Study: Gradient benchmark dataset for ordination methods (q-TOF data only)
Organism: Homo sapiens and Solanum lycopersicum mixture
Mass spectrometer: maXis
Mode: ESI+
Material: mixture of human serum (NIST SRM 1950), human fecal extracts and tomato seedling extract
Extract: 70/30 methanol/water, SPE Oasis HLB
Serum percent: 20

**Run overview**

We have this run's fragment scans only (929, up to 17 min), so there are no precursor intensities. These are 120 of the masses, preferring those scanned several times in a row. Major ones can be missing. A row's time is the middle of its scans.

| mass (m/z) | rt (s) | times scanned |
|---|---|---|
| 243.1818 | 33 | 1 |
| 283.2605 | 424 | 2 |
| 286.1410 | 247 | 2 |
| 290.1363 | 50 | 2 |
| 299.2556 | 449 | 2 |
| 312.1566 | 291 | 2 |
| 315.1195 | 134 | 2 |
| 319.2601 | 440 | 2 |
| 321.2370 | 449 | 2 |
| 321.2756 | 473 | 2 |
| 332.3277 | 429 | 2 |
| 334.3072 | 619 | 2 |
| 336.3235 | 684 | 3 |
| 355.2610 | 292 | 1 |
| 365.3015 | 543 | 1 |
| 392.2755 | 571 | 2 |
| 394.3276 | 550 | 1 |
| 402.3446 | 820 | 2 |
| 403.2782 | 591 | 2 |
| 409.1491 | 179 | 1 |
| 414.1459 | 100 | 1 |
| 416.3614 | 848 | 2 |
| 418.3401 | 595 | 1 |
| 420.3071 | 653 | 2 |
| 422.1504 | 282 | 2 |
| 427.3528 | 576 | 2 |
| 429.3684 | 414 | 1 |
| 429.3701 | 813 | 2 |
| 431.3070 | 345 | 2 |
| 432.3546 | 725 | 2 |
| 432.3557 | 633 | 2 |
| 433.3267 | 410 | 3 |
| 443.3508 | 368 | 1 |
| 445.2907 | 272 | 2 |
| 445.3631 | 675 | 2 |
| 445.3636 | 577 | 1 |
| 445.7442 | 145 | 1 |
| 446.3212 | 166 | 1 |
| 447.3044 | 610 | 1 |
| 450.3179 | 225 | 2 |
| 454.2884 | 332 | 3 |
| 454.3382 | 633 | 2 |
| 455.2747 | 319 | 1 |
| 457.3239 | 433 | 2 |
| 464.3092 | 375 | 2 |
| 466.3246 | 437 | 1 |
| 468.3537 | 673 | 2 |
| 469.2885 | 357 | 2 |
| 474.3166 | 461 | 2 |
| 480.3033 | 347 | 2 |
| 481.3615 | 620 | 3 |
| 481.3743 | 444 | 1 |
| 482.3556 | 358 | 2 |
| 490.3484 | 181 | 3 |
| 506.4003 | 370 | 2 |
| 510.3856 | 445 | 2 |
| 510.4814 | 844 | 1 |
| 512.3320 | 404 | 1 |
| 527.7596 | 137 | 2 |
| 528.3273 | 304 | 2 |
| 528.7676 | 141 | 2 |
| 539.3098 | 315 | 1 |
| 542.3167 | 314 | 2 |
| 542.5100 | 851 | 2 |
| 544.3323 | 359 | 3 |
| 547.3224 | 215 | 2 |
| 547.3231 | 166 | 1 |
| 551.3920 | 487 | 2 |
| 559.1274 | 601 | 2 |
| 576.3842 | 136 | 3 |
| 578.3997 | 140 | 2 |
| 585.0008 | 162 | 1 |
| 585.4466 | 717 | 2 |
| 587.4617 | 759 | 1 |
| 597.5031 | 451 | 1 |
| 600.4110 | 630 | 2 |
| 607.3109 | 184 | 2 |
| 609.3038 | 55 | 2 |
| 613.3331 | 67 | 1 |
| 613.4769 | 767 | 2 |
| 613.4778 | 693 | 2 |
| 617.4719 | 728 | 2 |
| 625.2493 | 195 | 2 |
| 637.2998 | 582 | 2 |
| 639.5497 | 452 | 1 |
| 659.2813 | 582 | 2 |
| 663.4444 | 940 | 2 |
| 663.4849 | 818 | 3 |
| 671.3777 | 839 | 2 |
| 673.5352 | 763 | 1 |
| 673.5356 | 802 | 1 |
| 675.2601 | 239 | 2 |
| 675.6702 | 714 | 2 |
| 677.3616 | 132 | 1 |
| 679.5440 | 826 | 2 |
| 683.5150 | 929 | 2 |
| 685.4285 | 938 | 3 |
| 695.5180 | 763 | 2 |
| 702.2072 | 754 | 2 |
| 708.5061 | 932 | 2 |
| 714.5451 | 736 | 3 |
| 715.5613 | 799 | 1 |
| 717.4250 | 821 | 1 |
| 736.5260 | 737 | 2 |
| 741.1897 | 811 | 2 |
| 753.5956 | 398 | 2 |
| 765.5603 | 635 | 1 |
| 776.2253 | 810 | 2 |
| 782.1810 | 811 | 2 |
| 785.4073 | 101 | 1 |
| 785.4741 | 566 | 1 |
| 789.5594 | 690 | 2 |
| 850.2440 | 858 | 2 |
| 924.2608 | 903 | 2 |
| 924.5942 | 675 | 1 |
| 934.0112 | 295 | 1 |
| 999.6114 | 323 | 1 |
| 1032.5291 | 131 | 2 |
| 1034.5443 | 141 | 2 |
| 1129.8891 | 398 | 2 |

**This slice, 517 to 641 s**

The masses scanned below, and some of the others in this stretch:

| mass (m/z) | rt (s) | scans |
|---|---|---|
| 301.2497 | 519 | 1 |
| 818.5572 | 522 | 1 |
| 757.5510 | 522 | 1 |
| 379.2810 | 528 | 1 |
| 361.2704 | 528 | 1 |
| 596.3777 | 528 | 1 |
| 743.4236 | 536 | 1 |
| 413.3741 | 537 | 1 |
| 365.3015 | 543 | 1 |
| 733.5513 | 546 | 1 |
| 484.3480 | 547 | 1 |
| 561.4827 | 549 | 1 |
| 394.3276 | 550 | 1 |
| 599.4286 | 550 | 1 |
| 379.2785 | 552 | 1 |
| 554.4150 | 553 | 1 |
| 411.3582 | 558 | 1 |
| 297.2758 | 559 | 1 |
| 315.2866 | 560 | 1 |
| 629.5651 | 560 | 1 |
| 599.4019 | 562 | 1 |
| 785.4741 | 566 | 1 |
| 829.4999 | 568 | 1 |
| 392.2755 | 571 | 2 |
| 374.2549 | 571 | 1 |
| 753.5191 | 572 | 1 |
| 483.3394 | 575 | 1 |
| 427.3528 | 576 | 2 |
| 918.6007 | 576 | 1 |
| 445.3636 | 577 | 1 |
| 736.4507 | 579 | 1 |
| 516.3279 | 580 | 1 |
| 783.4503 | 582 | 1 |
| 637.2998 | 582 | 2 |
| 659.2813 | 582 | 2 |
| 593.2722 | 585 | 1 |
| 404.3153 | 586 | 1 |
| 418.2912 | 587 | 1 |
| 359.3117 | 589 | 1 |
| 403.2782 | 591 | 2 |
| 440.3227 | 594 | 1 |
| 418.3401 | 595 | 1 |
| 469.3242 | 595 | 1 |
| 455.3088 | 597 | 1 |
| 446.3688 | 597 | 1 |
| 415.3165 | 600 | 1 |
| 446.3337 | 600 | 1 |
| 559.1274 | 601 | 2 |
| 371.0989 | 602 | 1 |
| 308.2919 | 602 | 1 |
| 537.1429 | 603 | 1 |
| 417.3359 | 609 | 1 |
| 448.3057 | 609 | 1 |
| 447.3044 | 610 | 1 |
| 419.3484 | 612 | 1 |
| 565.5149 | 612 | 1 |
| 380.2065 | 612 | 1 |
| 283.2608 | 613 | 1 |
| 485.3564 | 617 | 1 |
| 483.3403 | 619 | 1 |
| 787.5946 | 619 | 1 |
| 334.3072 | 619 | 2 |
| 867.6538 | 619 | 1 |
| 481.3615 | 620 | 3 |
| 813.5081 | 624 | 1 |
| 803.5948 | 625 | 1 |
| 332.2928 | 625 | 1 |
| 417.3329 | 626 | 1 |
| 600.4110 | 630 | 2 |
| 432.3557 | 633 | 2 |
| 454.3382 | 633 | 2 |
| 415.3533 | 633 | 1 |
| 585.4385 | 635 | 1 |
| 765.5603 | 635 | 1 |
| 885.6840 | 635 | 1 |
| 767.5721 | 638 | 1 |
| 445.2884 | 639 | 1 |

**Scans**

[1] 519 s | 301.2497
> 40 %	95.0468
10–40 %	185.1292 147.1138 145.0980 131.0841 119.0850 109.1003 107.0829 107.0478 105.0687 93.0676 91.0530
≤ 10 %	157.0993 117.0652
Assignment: Ion formula C21H33O+; adduct and structure open. This ion alone may not settle the call. Some main peaks are unassigned, so the spectrum may be mixed.

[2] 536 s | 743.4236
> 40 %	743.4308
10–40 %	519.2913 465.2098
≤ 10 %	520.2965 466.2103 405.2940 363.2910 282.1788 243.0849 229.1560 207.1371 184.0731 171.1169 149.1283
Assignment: Fragments with one fitting formula: 171.1169 C13H15+, 149.1283 C6H17N2O2+.

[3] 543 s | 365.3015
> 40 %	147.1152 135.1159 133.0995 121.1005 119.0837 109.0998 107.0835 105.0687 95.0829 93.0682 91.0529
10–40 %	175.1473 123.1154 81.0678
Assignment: Ion formula probably C23H41O3+. This ion alone may not settle the call.

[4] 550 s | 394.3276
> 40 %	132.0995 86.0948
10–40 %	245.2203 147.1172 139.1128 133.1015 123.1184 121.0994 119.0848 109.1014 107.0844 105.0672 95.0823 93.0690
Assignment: Ion formula C24H44NO3+; adduct and structure open. A better scan would help confirm this. Some main peaks are unassigned, so the spectrum may be mixed.

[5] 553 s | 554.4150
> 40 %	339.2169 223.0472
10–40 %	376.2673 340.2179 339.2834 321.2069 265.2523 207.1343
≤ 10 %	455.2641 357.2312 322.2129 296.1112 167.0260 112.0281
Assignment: Not annotated.

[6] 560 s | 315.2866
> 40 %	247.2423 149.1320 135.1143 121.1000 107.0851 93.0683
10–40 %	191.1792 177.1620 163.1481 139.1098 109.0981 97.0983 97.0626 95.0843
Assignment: Ion formula probably C19H39O3+. This ion alone may not settle the call. Some main peaks are unassigned, so the spectrum may be mixed.

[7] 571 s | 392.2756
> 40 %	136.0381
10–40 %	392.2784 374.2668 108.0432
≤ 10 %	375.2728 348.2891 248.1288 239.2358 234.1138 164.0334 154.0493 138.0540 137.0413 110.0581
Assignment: Likely 5-(hexadecanoylamino)-2-hydroxybenzoic acid, CCCCCCCCCCCCCCCC(=O)Nc1ccc(O)c(C(=O)O)c1 or a close isomer (C23H37NO4, [M+H]+). Confidence 0.75.
Peak formulas, by exact mass:
- 392.2784 C23H38NO4+ (precursor)
- 374.2668 C23H36NO3+ (loss of H2O)
- 348.2891 C22H38NO2+ (loss of CO2)
- 239.2358 C16H31O+
- 154.0493 C7H8NO3+
- 136.0381 C7H6NO2+
- 108.0432 C6H6NO+

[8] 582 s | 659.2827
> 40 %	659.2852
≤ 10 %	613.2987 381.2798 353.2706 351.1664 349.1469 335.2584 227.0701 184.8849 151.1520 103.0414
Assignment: Ion formula probably C33H50NaO8P2+. This ion alone may not settle the call.

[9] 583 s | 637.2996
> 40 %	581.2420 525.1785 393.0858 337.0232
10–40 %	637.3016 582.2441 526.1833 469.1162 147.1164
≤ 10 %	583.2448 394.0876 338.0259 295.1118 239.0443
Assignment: Ion formula probably C33H51O8P2+. Confidence 0.58.
Ranked candidates for C33H50O8P2 [M+H]+:
- CC(C)(C)c1ccc(OP2(=O)OCC3(CO2)COP(=O)(Oc2ccc(C(C)(C)C)cc2C(C)(C)C)OC3)c(C(C)(C)C)c1, p=29%
- other, p=71%
Peak formulas, by exact mass:
- 637.3016 C33H51O8P2+ (precursor)
- 581.2420 C29H43O8P2+ (loss of C4H8)
- 525.1785 C25H35O8P2+
- 469.1162 C21H27O8P2+
- 393.0858 C15H23O8P2+
- 337.0232 C11H15O8P2+
- 239.0443 C4H17O7P2+
- 147.1164 C11H15+

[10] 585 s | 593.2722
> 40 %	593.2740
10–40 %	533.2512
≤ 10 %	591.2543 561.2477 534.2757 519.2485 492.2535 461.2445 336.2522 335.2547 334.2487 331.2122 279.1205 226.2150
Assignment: Precursor loses CH4O to 561.2477.

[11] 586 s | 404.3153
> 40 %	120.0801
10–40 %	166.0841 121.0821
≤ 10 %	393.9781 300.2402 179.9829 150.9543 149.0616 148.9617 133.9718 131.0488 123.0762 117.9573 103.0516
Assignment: Fragments with one fitting formula: 120.0801 C8H10N+. Often a marker: 120.0801 (phenylalanine immonium); isomers are possible. Candidate ion formulas, none certain: C22H46NO3S+, score 0.18.

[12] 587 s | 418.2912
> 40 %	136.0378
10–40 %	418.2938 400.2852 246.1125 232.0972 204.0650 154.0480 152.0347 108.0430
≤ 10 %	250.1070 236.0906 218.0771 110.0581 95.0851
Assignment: Ion formula probably C25H40NO4+. This spectrum alone may not be enough to confirm it.

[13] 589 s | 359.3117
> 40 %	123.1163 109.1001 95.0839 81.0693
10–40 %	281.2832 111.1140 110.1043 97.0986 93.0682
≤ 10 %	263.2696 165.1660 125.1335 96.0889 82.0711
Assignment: Fragments with one fitting formula: 123.1163 C9H15+, 81.0693 C6H9+.

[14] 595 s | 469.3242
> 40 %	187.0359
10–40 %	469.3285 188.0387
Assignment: Ion formula probably C28H46NaO4+. This ion alone may not settle the call. Confidence 0.89.
Peak formulas, by exact mass:
- 469.3285 C28H46NaO4+ (precursor)
- 187.0359 C9H8NaO3+

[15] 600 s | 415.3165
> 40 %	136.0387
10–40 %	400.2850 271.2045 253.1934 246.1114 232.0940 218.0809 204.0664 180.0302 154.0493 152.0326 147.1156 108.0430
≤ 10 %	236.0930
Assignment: Ion formula C27H43O3+; adduct and structure open. A better scan would help confirm this. Some main peaks are unassigned, so the spectrum may be mixed.

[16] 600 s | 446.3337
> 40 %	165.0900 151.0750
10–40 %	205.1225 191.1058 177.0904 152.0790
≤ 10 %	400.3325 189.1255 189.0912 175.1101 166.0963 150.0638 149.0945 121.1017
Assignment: Candidate ion formulas, none certain: C26H44N3O3+, score 0.51. The first would be C26H43N3O3 as [M+H]+. Assuming C26H44N3O3+: assigned ions: 400.3325 C25H42N3O+, 205.1225 C13H17O2+, 191.1058 C12H15O2+, 189.0912 C12H13O2+, 177.0904 C11H13O2+, 165.0900 C10H13O2+, 151.0750 C9H11O2+, 121.1017 C9H13+.

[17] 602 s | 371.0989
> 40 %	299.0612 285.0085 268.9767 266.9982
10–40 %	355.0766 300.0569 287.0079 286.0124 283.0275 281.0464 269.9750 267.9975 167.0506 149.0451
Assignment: Reads as siloxane background ion. Confidence 0.95.

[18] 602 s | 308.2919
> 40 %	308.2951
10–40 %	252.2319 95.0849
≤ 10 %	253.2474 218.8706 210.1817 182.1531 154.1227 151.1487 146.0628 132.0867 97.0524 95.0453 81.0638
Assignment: Likely formula C20H37NO ([M+H]+, ion C20H38NO+).

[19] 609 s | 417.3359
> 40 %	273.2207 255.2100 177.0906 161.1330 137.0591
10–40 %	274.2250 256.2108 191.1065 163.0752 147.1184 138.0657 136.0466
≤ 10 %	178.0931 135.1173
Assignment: Fragments with one fitting formula: 138.0657 C6H8N3O+.

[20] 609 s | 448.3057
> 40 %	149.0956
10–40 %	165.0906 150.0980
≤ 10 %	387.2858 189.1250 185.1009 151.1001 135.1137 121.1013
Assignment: Fragments with one fitting formula: 165.0906 C10H13O2+, 149.0956 C10H13O+, 121.1013 C9H13+.

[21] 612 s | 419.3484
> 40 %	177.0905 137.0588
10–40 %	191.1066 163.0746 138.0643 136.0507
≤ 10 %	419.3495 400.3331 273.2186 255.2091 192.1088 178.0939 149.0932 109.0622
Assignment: [M+H]+ of C27H46O3; a weak lead is Cc1cc(O)cc2c1OC(C)(CCCC(C)CCCC(C)CCCC(C)CO)CC2 or something close to it. Confidence 0.52.
Ranked candidates for C27H46O3 [M+H]+:
- Cc1cc(O)cc2c1OC(C)(CCCC(C)CCCC(C)CCCC(C)CO)CC2, p=30%
- other, p=70%
Peak formulas, by exact mass:
- 419.3495 C27H47O3+ (precursor)
- 191.1066 C12H15O2+
- 177.0905 C11H13O2+
- 163.0746 C10H11O2+
- 137.0588 C8H9O2+
- 136.0507 C8H8O2+•

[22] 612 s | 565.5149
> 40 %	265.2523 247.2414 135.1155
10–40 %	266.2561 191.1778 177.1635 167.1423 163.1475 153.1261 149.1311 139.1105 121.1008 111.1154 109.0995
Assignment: Ion formula probably C36H69O4+. This spectrum alone may not be enough to confirm it. Confidence 0.57.
Peak formulas, by exact mass:
- 265.2523 C18H33O+
- 247.2414 C18H31+
- 191.1778 C14H23+
- 177.1635 C13H21+
- 167.1423 C11H19O+
- 163.1475 C12H19+
- 153.1261 C10H17O+
- 149.1311 C11H17+
- 139.1105 C9H15O+
- 135.1155 C10H15+
- 121.1008 C9H13+

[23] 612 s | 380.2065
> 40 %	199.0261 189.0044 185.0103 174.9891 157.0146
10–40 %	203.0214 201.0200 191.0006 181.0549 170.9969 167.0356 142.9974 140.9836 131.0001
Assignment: Reads as metal adduct ion. Confidence 0.60.

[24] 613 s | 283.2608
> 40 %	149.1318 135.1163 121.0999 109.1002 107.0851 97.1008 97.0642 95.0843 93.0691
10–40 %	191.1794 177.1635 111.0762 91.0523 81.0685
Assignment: Likely formula C18H34O2 ([M+H]+, ion C18H35O2+). Confidence 0.86.
Peak formulas, by exact mass:
- 149.1318 C11H17+
- 135.1163 C10H15+
- 121.0999 C9H13+
- 109.1002 C8H13+
- 107.0851 C8H11+
- 97.1008 C7H13+
- 97.0642 C6H9O+
- 95.0843 C7H11+
- 93.0691 C7H9+

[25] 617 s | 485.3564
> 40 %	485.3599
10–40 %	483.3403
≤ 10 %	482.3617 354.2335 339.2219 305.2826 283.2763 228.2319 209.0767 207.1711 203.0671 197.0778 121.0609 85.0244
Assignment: Ion formula probably C29H50NaO4+. This ion alone may not settle the call.

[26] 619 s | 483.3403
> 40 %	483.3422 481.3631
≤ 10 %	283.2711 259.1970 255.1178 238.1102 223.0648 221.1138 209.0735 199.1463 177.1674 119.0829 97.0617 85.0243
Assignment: Ion formula probably C29H48NaO4+. This ion alone may not settle the call.

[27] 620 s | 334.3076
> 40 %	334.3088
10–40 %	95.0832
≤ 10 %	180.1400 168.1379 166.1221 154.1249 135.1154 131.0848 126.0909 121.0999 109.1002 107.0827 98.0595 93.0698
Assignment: Ion formula probably C22H40NO+. Confidence 0.75.
Peak formulas, by exact mass:
- 334.3088 C22H40NO+ (precursor)
- 168.1379 C10H18NO+
- 166.1221 C10H16NO+
- 135.1154 C10H15+
- 131.0848 C10H11+
- 126.0909 C7H12NO+
- 121.0999 C9H13+
- 109.1002 C8H13+
- 98.0595 C5H8NO+
- 93.0698 C7H9+

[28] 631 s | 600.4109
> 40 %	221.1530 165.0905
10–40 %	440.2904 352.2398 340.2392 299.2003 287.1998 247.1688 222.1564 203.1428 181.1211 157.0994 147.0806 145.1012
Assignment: Fragments with one fitting formula: 145.1012 C11H13+.

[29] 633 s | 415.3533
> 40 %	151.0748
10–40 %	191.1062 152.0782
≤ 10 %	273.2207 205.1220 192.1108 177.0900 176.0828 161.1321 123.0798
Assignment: Ion formula probably C28H47O2+. Confidence 0.87. Class: Prenol lipids.
Peak formulas, by exact mass:
- 205.1220 C13H17O2+
- 191.1062 C12H15O2+
- 177.0900 C11H13O2+
- 151.0748 C9H11O2+
- 123.0798 C8H11O+

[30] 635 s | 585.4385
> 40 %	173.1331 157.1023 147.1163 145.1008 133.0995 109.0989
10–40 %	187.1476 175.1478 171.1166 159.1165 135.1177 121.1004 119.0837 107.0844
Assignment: Fragments with one fitting formula: 171.1166 C13H15+, 159.1165 C12H15+, 147.1163 C11H15+, 145.1008 C11H13+, 121.1004 C9H13+.

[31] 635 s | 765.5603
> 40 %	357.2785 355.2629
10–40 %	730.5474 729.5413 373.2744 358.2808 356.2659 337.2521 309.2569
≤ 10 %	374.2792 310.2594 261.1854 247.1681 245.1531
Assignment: Ion formula probably C48H77O7+. Confidence 0.51.
Ranked candidates for C48H76O7 [M+H]+:
- CC(CCC(=O)OC1CCC2(C)C(CCC3C2CC(O)C2(C)C(C(C)CCC(=O)O)CCC32)C1)C1CCC2C3CCC4CC(O)CCC4(C)C3CC(=O)C12C, p=15%
- other, p=85%
Peak formulas, by exact mass:
- 729.5413 C48H73O5+ (loss of 2 H2O)
- 357.2785 C24H37O2+
- 355.2629 C24H35O2+
- 337.2521 C24H33O+
- 309.2569 C23H33+
- 247.1681 C16H23O2+
- 245.1531 C16H21O2+

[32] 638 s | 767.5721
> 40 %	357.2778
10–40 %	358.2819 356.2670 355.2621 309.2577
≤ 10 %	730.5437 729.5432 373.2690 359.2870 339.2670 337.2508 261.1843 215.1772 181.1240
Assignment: Likely formula C48H78O7 ([M+H]+, ion C48H79O7+). Confidence 0.75.
Ranked candidates for C48H78O7 [M+H]+:
- CC(CCC(=O)OC1CCC2(C)C(CCC3C2CC(O)C2(C)C(C(C)CCC(=O)O)CCC32)C1)C1CCC2C3CCC4CC(O)CCC4(C)C3CC(O)C12C, p=11%
- CC(CCC(=O)OC1CCC2(C)C(C1)CC(O)C1C2CCC2(C)C(C(C)CCC(=O)O)CCC12)C1CCC2C3C(O)CC4CC(O)CCC4(C)C3CCC12C, p=5%
- other, p=84%
Peak formulas, by exact mass:
- 357.2778 C24H37O2+
- 355.2621 C24H35O2+
- 339.2670 C24H35O+
- 337.2508 C24H33O+
- 309.2577 C23H33+

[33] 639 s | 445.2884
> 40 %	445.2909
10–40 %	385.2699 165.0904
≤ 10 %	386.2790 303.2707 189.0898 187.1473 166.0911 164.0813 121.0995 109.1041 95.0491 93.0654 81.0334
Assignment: Precursor loses C2H4O2 to 385.2699. Fragments with one fitting formula: 95.0491 C6H7O+, 81.0334 C5H5O+.

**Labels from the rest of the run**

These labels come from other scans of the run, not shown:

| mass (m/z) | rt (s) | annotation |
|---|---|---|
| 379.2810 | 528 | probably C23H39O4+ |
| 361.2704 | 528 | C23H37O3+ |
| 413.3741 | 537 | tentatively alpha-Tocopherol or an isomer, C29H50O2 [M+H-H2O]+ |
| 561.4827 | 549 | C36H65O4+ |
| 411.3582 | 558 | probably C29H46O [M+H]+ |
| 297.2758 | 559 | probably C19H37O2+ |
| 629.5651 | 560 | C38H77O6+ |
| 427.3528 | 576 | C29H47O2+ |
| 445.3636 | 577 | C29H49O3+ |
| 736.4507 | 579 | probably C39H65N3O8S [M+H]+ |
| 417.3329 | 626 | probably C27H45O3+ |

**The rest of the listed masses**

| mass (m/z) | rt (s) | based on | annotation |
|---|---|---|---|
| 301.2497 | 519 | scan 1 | probably C21H33O+ (the spectrum may be mixed) |
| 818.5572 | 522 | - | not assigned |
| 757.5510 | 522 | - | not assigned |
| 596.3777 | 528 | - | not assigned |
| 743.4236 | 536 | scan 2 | not assigned |
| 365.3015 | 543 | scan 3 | tentatively C23H41O3+ |
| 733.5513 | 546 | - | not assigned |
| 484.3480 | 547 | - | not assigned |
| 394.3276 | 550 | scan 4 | probably C24H44NO3+ (the spectrum may be mixed) |
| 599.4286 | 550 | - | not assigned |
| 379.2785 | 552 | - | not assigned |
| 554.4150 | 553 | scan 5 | not assigned |
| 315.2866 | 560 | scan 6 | tentatively C19H39O3+ (the spectrum may be mixed) |
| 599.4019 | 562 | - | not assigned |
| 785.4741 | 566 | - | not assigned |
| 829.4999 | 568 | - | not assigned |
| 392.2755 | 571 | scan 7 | likely 5-(hexadecanoylamino)-2-hydroxybenzoic acid or an isomer, C23H37NO4 [M+H]+ |
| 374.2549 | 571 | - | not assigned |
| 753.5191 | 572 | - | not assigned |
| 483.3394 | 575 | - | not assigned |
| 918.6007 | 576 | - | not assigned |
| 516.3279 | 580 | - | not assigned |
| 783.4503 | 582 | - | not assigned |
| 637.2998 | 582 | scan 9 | tentatively C33H51O8P2+ |
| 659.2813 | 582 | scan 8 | tentatively C33H50NaO8P2+ |
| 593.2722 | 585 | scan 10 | not assigned |
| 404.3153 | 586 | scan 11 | not assigned |
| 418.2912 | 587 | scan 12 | tentatively C25H40NO4+ |
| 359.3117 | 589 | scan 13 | not assigned |
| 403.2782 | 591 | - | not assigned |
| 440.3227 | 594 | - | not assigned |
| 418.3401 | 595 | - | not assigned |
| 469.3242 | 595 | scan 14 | tentatively C28H46NaO4+ |
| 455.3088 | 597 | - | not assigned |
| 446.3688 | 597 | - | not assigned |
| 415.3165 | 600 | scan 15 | probably C27H43O3+ (the spectrum may be mixed) |
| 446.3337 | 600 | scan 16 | not assigned |
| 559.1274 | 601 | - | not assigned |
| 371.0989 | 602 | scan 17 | probably a siloxane background ion |
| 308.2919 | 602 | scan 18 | probably C20H37NO [M+H]+ |
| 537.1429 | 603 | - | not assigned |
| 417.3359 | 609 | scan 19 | not assigned |
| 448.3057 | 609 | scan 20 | not assigned |
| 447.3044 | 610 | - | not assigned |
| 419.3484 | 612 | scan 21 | tentatively Cc1cc(O)cc2c1OC(C)(CCCC(C)CCCC(C)CCCC(C)CO)CC2 or an isomer, C27H46O3 [M+H]+ |
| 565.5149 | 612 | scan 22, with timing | probably [2M+H]+ of the molecule that gives 283.2608 (C18H34O2) |
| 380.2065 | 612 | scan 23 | probably a metal adduct ion |
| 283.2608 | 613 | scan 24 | probably C18H34O2 [M+H]+ |
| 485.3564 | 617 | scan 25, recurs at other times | tentatively C29H50NaO4+ (perhaps background, or a peak's tail) |
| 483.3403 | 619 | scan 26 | tentatively C29H48NaO4+ |
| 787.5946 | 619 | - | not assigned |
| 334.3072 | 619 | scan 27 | tentatively C22H40NO+ |
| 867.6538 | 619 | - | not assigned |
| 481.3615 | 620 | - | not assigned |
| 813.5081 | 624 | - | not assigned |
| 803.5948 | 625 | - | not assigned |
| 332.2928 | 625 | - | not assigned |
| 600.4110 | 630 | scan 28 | not assigned |
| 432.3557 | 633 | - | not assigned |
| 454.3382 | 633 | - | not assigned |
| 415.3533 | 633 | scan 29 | tentatively C28H47O2+ |
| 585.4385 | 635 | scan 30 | not assigned |
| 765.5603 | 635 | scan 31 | tentatively C48H77O7+ |
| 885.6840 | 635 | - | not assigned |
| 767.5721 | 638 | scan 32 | probably C48H78O7 [M+H]+ |
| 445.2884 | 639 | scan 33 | not assigned |

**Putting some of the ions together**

- At 613 s, 2 masses probably come from one molecule, C18H34O2: 283.2608 [M+H]+ and 565.5149 [2M+H]+.